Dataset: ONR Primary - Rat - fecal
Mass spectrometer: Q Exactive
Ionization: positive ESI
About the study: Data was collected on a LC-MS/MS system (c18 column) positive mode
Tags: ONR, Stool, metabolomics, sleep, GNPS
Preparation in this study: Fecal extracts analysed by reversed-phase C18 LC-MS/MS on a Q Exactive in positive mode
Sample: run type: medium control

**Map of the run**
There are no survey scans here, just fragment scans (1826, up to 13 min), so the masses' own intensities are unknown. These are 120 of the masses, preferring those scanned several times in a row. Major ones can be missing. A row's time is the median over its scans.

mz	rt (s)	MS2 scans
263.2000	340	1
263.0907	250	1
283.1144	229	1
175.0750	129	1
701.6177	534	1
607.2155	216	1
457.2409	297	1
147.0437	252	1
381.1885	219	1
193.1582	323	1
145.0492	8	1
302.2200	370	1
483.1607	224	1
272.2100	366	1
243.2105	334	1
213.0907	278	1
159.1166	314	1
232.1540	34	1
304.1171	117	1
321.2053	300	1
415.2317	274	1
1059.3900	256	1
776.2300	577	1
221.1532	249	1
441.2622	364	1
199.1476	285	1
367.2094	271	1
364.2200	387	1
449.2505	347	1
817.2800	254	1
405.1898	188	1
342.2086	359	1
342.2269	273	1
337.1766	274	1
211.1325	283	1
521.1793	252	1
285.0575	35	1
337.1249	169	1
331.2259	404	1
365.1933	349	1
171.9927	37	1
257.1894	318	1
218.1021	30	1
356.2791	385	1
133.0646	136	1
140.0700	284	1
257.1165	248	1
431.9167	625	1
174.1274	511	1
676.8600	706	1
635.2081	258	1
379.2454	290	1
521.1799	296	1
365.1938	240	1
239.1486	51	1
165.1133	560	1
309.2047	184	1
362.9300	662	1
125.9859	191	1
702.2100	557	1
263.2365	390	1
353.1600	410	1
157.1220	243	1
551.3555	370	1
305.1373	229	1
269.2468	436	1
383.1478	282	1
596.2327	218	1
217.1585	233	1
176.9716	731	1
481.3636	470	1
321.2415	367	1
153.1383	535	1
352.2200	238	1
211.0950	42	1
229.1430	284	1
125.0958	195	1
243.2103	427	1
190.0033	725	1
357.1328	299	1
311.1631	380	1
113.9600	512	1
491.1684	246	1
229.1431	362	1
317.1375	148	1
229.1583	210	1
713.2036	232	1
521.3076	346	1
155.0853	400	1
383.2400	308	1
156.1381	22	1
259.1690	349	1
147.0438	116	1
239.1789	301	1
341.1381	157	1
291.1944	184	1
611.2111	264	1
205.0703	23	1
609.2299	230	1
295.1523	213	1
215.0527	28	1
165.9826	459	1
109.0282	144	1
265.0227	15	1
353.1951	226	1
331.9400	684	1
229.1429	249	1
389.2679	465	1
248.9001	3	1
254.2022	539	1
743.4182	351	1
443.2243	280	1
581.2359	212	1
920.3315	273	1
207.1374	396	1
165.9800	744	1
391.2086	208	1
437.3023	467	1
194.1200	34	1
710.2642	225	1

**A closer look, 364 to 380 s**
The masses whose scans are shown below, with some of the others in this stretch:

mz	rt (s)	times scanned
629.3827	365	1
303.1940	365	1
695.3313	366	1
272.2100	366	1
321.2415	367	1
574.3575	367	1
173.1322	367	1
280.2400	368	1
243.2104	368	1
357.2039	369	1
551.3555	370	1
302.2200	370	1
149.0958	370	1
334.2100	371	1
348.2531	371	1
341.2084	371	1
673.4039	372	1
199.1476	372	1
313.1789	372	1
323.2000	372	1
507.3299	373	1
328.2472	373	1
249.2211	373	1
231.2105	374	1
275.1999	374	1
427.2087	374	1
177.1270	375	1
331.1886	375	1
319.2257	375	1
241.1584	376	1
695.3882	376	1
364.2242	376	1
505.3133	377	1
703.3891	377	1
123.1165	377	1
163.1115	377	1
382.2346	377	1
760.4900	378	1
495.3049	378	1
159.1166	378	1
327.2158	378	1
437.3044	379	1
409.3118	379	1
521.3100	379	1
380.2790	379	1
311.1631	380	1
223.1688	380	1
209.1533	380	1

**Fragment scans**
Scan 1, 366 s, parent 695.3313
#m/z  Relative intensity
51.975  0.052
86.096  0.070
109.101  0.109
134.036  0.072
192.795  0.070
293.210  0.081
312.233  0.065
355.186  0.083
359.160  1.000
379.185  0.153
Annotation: Formula candidates: C41H47N2O8+, score 0.17. Fragments with one fitting formula: 109.101 C8H13+, 86.096 C5H12N+.

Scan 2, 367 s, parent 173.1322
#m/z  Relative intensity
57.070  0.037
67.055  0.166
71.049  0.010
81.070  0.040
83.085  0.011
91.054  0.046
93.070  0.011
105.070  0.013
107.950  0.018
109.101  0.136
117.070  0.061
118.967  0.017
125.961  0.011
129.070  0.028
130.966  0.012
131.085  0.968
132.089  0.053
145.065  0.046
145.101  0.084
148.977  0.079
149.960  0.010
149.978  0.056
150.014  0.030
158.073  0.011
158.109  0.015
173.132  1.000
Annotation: The ion is C13H17+. A better scan would help confirm this.
Fragment ions:
- 173.132 C13H17+ (precursor)
- 145.101 C11H13+ (loss of C2H4)
- 131.085 C10H11+ (loss of C3H6)
- 117.070 C9H9+ (loss of C4H8)
- 109.101 C8H13+ (loss of C5H4)
- 91.054 C7H7+ (loss of C6H10)
- 81.070 C6H9+ (loss of C7H8)
- 67.055 C5H7+

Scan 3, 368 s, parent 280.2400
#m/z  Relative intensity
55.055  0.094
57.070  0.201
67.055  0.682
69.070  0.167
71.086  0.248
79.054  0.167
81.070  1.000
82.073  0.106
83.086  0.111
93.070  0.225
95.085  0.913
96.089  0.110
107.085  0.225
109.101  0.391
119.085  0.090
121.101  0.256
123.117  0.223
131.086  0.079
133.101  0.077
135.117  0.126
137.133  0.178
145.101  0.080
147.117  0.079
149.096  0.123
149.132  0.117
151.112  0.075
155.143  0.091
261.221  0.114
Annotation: Fragments with one fitting formula: 155.143 C10H19O+, 151.112 C10H15O+, 149.132 C11H17+, 149.096 C10H13O+, 147.117 C11H15+, 137.133 C10H17+, 135.117 C10H15+, 133.101 C10H13+, 123.117 C9H15+, 121.101 C9H13+, 119.085 C9H11+, 109.101 C8H13+, 107.085 C8H11+, 95.085 C7H11+, 93.070 C7H9+, 83.086 C6H11+, 81.070 C6H9+, 79.054 C6H7+, 71.086 C5H11+, 69.070 C5H9+, 67.055 C5H7+, 57.070 C4H9+, 55.055 C4H7+.

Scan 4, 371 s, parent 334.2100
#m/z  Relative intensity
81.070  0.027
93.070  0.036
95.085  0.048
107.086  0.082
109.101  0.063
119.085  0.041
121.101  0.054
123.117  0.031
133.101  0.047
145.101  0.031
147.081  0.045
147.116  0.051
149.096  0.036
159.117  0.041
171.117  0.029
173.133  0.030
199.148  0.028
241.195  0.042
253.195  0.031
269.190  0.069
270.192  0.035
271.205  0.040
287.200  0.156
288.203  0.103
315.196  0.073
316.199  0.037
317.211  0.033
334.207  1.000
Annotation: Fragments with one fitting formula: 149.096 C10H13O+, 147.116 C11H15+, 133.101 C10H13+, 123.117 C9H15+, 121.101 C9H13+, 119.085 C9H11+, 109.101 C8H13+, 107.086 C8H11+, 95.085 C7H11+, 93.070 C7H9+, 81.070 C6H9+.

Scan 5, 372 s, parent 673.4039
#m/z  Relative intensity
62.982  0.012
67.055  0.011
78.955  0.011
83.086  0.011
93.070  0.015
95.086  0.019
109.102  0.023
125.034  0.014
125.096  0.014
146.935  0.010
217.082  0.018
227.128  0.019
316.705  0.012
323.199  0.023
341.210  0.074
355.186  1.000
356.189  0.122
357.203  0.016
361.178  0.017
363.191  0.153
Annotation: Formula candidates: C37H57N2O9+, score 0.26.

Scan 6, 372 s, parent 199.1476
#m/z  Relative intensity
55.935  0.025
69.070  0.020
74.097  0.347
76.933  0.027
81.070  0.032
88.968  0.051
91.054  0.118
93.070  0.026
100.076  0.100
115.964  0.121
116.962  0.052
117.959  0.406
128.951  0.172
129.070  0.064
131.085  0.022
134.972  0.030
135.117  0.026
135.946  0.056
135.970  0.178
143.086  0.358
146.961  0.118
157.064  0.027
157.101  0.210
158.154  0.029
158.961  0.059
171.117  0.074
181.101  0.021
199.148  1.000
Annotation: Ion formula probably C15H19+.

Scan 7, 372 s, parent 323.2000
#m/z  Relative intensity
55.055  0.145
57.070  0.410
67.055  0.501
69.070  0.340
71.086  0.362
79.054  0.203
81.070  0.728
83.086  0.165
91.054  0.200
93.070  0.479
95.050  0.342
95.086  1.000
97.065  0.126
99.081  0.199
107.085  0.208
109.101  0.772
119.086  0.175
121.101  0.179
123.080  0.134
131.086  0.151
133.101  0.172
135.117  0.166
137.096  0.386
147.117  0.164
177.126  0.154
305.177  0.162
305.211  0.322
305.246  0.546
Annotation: Ion formula probably C22H27O2+.
Fragment ions:
- 177.126 C12H17O+
- 147.117 C11H15+
- 137.096 C9H13O+
- 135.117 C10H15+
- 133.101 C10H13+
- 131.086 C10H11+
- 123.080 C8H11O+
- 121.101 C9H13+
- 119.086 C9H11+
- 109.101 C8H13+
- 107.085 C8H11+
- 99.081 C6H11O+
- 97.065 C6H9O+
- 95.086 C7H11+
- 95.050 C6H7O+
- 93.070 C7H9+
- 91.054 C7H7+
- 83.086 C6H11+
- 81.070 C6H9+
- 79.054 C6H7+
- 71.086 C5H11+
- 69.070 C5H9+
- 67.055 C5H7+
- 57.070 C4H9+
- 55.055 C4H7+

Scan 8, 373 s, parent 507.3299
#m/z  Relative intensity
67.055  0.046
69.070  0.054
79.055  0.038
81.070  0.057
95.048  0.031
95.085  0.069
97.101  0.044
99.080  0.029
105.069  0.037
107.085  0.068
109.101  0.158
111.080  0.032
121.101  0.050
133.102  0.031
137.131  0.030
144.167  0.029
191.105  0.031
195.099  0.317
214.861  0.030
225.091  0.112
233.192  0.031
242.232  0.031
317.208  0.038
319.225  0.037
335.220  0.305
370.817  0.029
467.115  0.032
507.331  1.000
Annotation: Fragments with one fitting formula: 133.102 C10H13+, 121.101 C9H13+, 109.101 C8H13+, 107.085 C8H11+, 105.069 C8H9+, 99.080 C6H11O+, 97.101 C7H13+, 95.085 C7H11+, 81.070 C6H9+, 79.055 C6H7+, 69.070 C5H9+, 67.055 C5H7+.

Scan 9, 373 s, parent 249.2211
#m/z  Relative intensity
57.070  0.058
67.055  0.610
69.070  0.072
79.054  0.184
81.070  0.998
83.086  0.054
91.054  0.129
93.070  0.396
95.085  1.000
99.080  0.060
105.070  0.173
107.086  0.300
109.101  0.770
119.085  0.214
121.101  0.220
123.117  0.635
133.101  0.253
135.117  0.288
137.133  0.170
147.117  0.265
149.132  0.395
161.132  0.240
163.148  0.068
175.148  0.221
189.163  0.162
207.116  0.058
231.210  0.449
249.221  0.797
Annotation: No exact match. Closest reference: 2,4,6-Tri-tert-butylphenol, CC(C)(C)c1cc(C(C)(C)C)c(O)c(C(C)(C)C)c1 ([M+H]+ 263.2369), shifted by -14.0157 (-CH2). Ion C17H29O+, neutral C17H28O. Most simply one CH2 fewer (demethylated form or lower homolog), position undetermined. Treat the relationship as a lead only.
Fragment ions:
- 249.221 C17H29O+ (precursor)
- 231.210 C17H27+ (loss of H2O)
- 189.163 C14H21+ (loss of C3H8O)
- 175.148 C13H19+ (loss of C4H10O)
- 163.148 C12H19+ (loss of C5H10O)
- 161.132 C12H17+ (loss of C5H12O)
- 149.132 C11H17+
- 147.117 C11H15+
- 137.133 C10H17+
- 135.117 C10H15+
- 133.101 C10H13+
- 123.117 C9H15+
- 121.101 C9H13+
- 119.085 C9H11+
- 109.101 C8H13+
- 107.086 C8H11+
- 105.070 C8H9+
- 95.085 C7H11+
- 93.070 C7H9+
- 91.054 C7H7+
- 83.086 C6H11+
- 81.070 C6H9+
- 79.054 C6H7+
- 69.070 C5H9+
- 67.055 C5H7+
- 57.070 C4H9+

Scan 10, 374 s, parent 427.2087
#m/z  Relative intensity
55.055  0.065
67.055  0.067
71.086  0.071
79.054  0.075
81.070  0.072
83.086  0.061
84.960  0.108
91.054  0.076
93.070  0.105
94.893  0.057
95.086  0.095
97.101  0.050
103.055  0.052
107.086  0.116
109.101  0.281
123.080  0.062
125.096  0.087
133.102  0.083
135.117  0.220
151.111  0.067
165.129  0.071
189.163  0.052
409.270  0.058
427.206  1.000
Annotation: Formula candidates: C18H36O9P+, score 0.46. Fragments with one fitting formula: 151.111 C10H15O+, 135.117 C10H15+, 133.102 C10H13+, 125.096 C8H13O+, 123.080 C8H11O+, 109.101 C8H13+, 107.086 C8H11+, 97.101 C7H13+, 95.086 C7H11+, 93.070 C7H9+, 91.054 C7H7+, 83.086 C6H11+, 81.070 C6H9+, 79.054 C6H7+, 71.086 C5H11+, 67.055 C5H7+. Often a marker: 91.054 (benzyl or tropylium); isomers are possible.

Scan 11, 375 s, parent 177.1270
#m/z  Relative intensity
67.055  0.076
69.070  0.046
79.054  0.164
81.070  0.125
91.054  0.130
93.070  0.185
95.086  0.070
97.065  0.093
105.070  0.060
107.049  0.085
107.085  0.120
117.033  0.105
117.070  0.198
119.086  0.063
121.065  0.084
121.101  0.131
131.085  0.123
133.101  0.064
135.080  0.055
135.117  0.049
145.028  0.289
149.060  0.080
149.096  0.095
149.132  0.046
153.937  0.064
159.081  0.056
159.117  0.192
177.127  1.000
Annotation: The ion is C12H17O+.
Fragment ions:
- 177.127 C12H17O+ (precursor)
- 159.117 C12H15+ (loss of H2O)
- 149.132 C11H17+ (loss of CO)
- 149.096 C10H13O+ (loss of C2H4)
- 135.117 C10H15+ (loss of C2H2O)
- 135.080 C9H11O+ (loss of C3H6)
- 133.101 C10H13+ (loss of C2H4O)
- 131.085 C10H11+ (loss of C2H6O)
- 121.101 C9H13+ (loss of C3H4O)
- 121.065 C8H9O+ (loss of C4H8)
- 119.086 C9H11+ (loss of C3H6O)
- 117.070 C9H9+ (loss of C3H8O)
- 107.085 C8H11+ (loss of C4H6O)
- 107.049 C7H7O+ (loss of C5H10)
- 105.070 C8H9+ (loss of C4H8O)
- 97.065 C6H9O+ (loss of C6H8)
- 95.086 C7H11+ (loss of C5H6O)
- 93.070 C7H9+ (loss of C5H8O)
- 91.054 C7H7+ (loss of C5H10O)
- 81.070 C6H9+ (loss of C6H8O)
- 79.054 C6H7+ (loss of C6H10O)
- 69.070 C5H9+
- 67.055 C5H7+

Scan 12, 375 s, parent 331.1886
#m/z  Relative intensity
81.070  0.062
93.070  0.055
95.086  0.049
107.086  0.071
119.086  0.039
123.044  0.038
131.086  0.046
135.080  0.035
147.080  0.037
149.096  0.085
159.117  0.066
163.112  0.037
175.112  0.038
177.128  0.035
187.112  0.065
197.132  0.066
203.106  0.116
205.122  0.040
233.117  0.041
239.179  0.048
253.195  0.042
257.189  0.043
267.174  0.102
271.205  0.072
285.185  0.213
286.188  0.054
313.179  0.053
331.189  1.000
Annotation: Ion formula probably C20H27O4+. A better scan would help confirm this.
Fragment ions:
- 331.189 C20H27O4+ (precursor)
- 313.179 C20H25O3+ (loss of H2O)
- 285.185 C19H25O2+ (loss of CH2O2)
- 267.174 C19H23O+ (loss of CH2O2 + H2O)
- 257.189 C18H25O+ (loss of C2H2O3)
- 253.195 C19H25+ (loss of CH2O4)
- 239.179 C18H23+ (loss of C2H4O4)
- 233.117 C14H17O3+ (loss of C6H10O)
- 205.122 C13H17O2+
- 203.106 C13H15O2+
- 197.132 C15H17+
- 187.112 C13H15O+
- 177.128 C12H17O+
- 175.112 C12H15O+
- 163.112 C11H15O+
- 159.117 C12H15+
- 149.096 C10H13O+
- 147.080 C10H11O+
- 135.080 C9H11O+
- 131.086 C10H11+
- 123.044 C7H7O2+
- 119.086 C9H11+
- 107.086 C8H11+
- 95.086 C7H11+
- 93.070 C7H9+
- 81.070 C6H9+

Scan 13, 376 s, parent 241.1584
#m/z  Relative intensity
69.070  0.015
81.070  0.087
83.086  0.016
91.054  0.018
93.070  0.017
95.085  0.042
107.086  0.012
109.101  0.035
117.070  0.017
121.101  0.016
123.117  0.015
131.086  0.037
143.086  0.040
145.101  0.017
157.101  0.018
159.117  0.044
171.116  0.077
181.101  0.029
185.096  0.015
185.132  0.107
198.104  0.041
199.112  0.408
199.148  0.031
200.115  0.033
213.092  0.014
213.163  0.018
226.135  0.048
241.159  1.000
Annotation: The ion is C17H21O+.
Fragment ions:
- 241.159 C17H21O+ (precursor)
- 226.135 C16H18O+•
- 213.163 C16H21+ (loss of CO)
- 199.148 C15H19+ (loss of C2H2O)
- 199.112 C14H15O+ (loss of C3H6)
- 198.104 C14H14O+•
- 185.132 C14H17+ (loss of C3H4O)
- 181.101 C14H13+ (loss of C3H8O)
- 171.116 C13H15+ (loss of C4H6O)
- 159.117 C12H15+ (loss of C5H6O)
- 157.101 C12H13+ (loss of C5H8O)
- 145.101 C11H13+ (loss of C6H8O)
- 143.086 C11H11+ (loss of C6H10O)
- 131.086 C10H11+
- 117.070 C9H9+
- 109.101 C8H13+
- 95.085 C7H11+
- 93.070 C7H9+
- 91.054 C7H7+
- 81.070 C6H9+

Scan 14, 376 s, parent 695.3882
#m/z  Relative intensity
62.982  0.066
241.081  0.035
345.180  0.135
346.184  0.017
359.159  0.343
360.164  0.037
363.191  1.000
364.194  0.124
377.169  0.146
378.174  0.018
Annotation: Formula candidates: C39H55N2O9+, score 0.19.

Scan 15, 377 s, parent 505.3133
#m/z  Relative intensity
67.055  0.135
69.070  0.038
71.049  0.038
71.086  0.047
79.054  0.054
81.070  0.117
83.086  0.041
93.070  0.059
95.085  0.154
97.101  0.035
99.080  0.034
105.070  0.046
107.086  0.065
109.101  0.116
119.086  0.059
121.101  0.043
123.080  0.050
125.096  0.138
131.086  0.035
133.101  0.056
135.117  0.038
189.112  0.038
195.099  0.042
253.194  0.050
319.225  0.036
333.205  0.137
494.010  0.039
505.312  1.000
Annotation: Ion formula probably C24H50KO8+. Another ion of the same compound would help confirm this.
Fragment ions:
- 505.312 C24H50KO8+ (precursor)
- 253.194 C19H25+
- 189.112 C9H17O4+
- 135.117 C10H15+
- 133.101 C10H13+
- 131.086 C10H11+
- 125.096 C8H13O+
- 123.080 C8H11O+
- 121.101 C9H13+
- 119.086 C9H11+
- 109.101 C8H13+
- 107.086 C8H11+
- 105.070 C8H9+
- 99.080 C6H11O+
- 97.101 C7H13+
- 95.085 C7H11+
- 93.070 C7H9+
- 83.086 C6H11+
- 81.070 C6H9+
- 79.054 C6H7+
- 71.086 C5H11+
- 71.049 C4H7O+
- 69.070 C5H9+
- 67.055 C5H7+

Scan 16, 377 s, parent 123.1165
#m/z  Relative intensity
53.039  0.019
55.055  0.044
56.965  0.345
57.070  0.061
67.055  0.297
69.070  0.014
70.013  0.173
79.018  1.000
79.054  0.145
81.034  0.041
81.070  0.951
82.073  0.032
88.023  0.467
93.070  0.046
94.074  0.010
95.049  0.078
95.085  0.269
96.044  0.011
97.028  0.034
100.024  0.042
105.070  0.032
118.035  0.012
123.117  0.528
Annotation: Ion formula probably C9H15+.

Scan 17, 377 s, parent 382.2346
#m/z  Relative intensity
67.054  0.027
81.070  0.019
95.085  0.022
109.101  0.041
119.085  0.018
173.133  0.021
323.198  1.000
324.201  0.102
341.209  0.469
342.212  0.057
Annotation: Formula candidates: C17H37NO6P+, score 0.31.

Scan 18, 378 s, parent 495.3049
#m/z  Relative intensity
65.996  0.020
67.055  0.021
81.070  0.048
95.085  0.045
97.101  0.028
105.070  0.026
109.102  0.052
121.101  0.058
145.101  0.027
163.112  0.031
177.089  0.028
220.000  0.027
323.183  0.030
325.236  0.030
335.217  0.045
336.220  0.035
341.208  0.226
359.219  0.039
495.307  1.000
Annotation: Fragments with one fitting formula: 163.112 C11H15O+, 145.101 C11H13+, 121.101 C9H13+, 109.102 C8H13+, 105.070 C8H9+, 97.101 C7H13+, 95.085 C7H11+, 81.070 C6H9+, 67.055 C5H7+.

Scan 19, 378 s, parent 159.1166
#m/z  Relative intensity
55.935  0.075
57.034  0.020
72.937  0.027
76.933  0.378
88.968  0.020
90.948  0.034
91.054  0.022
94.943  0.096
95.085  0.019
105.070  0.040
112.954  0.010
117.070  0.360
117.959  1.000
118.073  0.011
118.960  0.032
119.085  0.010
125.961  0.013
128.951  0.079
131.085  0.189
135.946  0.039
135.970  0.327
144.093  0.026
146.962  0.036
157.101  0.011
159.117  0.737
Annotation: The ion is C12H15+. Another ion of the same compound would help confirm this. Some main peaks are unassigned, so the spectrum may be mixed.

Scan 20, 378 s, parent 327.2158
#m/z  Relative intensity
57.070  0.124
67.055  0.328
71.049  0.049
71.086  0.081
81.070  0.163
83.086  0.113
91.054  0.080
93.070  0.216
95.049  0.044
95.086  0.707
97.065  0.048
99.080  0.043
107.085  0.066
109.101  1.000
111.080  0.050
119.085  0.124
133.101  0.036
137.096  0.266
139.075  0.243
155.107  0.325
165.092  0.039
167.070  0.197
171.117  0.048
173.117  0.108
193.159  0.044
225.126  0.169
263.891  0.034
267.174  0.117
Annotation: The ion is C18H31O5+. Another ion of the same compound would help confirm this.
Fragment ions:
- 193.159 C13H21O+
- 173.117 C9H17O3+
- 171.117 C13H15+
- 167.070 C9H11O3+
- 155.107 C9H15O2+
- 139.075 C8H11O2+
- 137.096 C9H13O+
- 119.085 C9H11+
- 111.080 C7H11O+
- 109.101 C8H13+
- 107.085 C8H11+
- 99.080 C6H11O+
- 97.065 C6H9O+
- 95.086 C7H11+
- 95.049 C6H7O+
- 93.070 C7H9+
- 91.054 C7H7+
- 83.086 C6H11+
- 81.070 C6H9+
- 71.086 C5H11+
- 71.049 C4H7O+
- 67.055 C5H7+
- 57.070 C4H9+

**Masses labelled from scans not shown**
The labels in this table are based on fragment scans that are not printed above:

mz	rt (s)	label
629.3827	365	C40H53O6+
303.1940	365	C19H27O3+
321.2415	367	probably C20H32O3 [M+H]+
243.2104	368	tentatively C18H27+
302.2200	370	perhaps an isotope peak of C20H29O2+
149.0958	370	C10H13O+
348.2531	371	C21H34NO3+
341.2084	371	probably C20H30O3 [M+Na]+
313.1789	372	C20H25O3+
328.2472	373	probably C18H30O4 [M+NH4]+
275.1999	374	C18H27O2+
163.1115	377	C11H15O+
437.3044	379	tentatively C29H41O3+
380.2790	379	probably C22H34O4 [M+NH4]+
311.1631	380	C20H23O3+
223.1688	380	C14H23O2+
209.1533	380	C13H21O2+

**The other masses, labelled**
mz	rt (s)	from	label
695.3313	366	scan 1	unlabelled
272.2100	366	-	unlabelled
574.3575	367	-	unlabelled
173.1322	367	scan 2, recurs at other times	probably C13H17+ (perhaps background, or a peak's tail)
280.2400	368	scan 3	unlabelled
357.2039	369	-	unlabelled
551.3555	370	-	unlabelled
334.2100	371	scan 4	unlabelled
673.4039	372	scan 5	unlabelled
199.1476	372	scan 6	tentatively C15H19+
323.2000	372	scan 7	tentatively C22H27O2+
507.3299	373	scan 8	unlabelled
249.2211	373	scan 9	probably C17H28O [M+H]+
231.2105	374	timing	probably [M+H-H2O]+ of the molecule that gives 249.2211 (C17H28O)
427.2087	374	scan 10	unlabelled
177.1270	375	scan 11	C12H17O+
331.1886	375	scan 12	tentatively C20H27O4+
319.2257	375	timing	probably [M+H]+ of the molecule that gives 341.2084 (C20H30O3)
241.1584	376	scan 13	C17H21O+
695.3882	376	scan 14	unlabelled
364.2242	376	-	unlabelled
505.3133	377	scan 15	tentatively C24H50KO8+
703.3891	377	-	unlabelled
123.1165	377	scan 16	tentatively C9H15+
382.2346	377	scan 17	unlabelled
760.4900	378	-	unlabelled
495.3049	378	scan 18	unlabelled
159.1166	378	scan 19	probably C12H15+ (the spectrum may be mixed)
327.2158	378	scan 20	probably C18H31O5+
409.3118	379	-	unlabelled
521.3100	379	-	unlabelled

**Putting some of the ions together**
- At 371 s, 2 masses probably come from one molecule, C20H30O3: 341.2084 [M+Na]+ and 319.2257 [M+H]+.
- At 373 s, 2 masses probably come from one molecule, C17H28O: 249.2211 [M+H]+ and 231.2105 [M+H-H2O]+.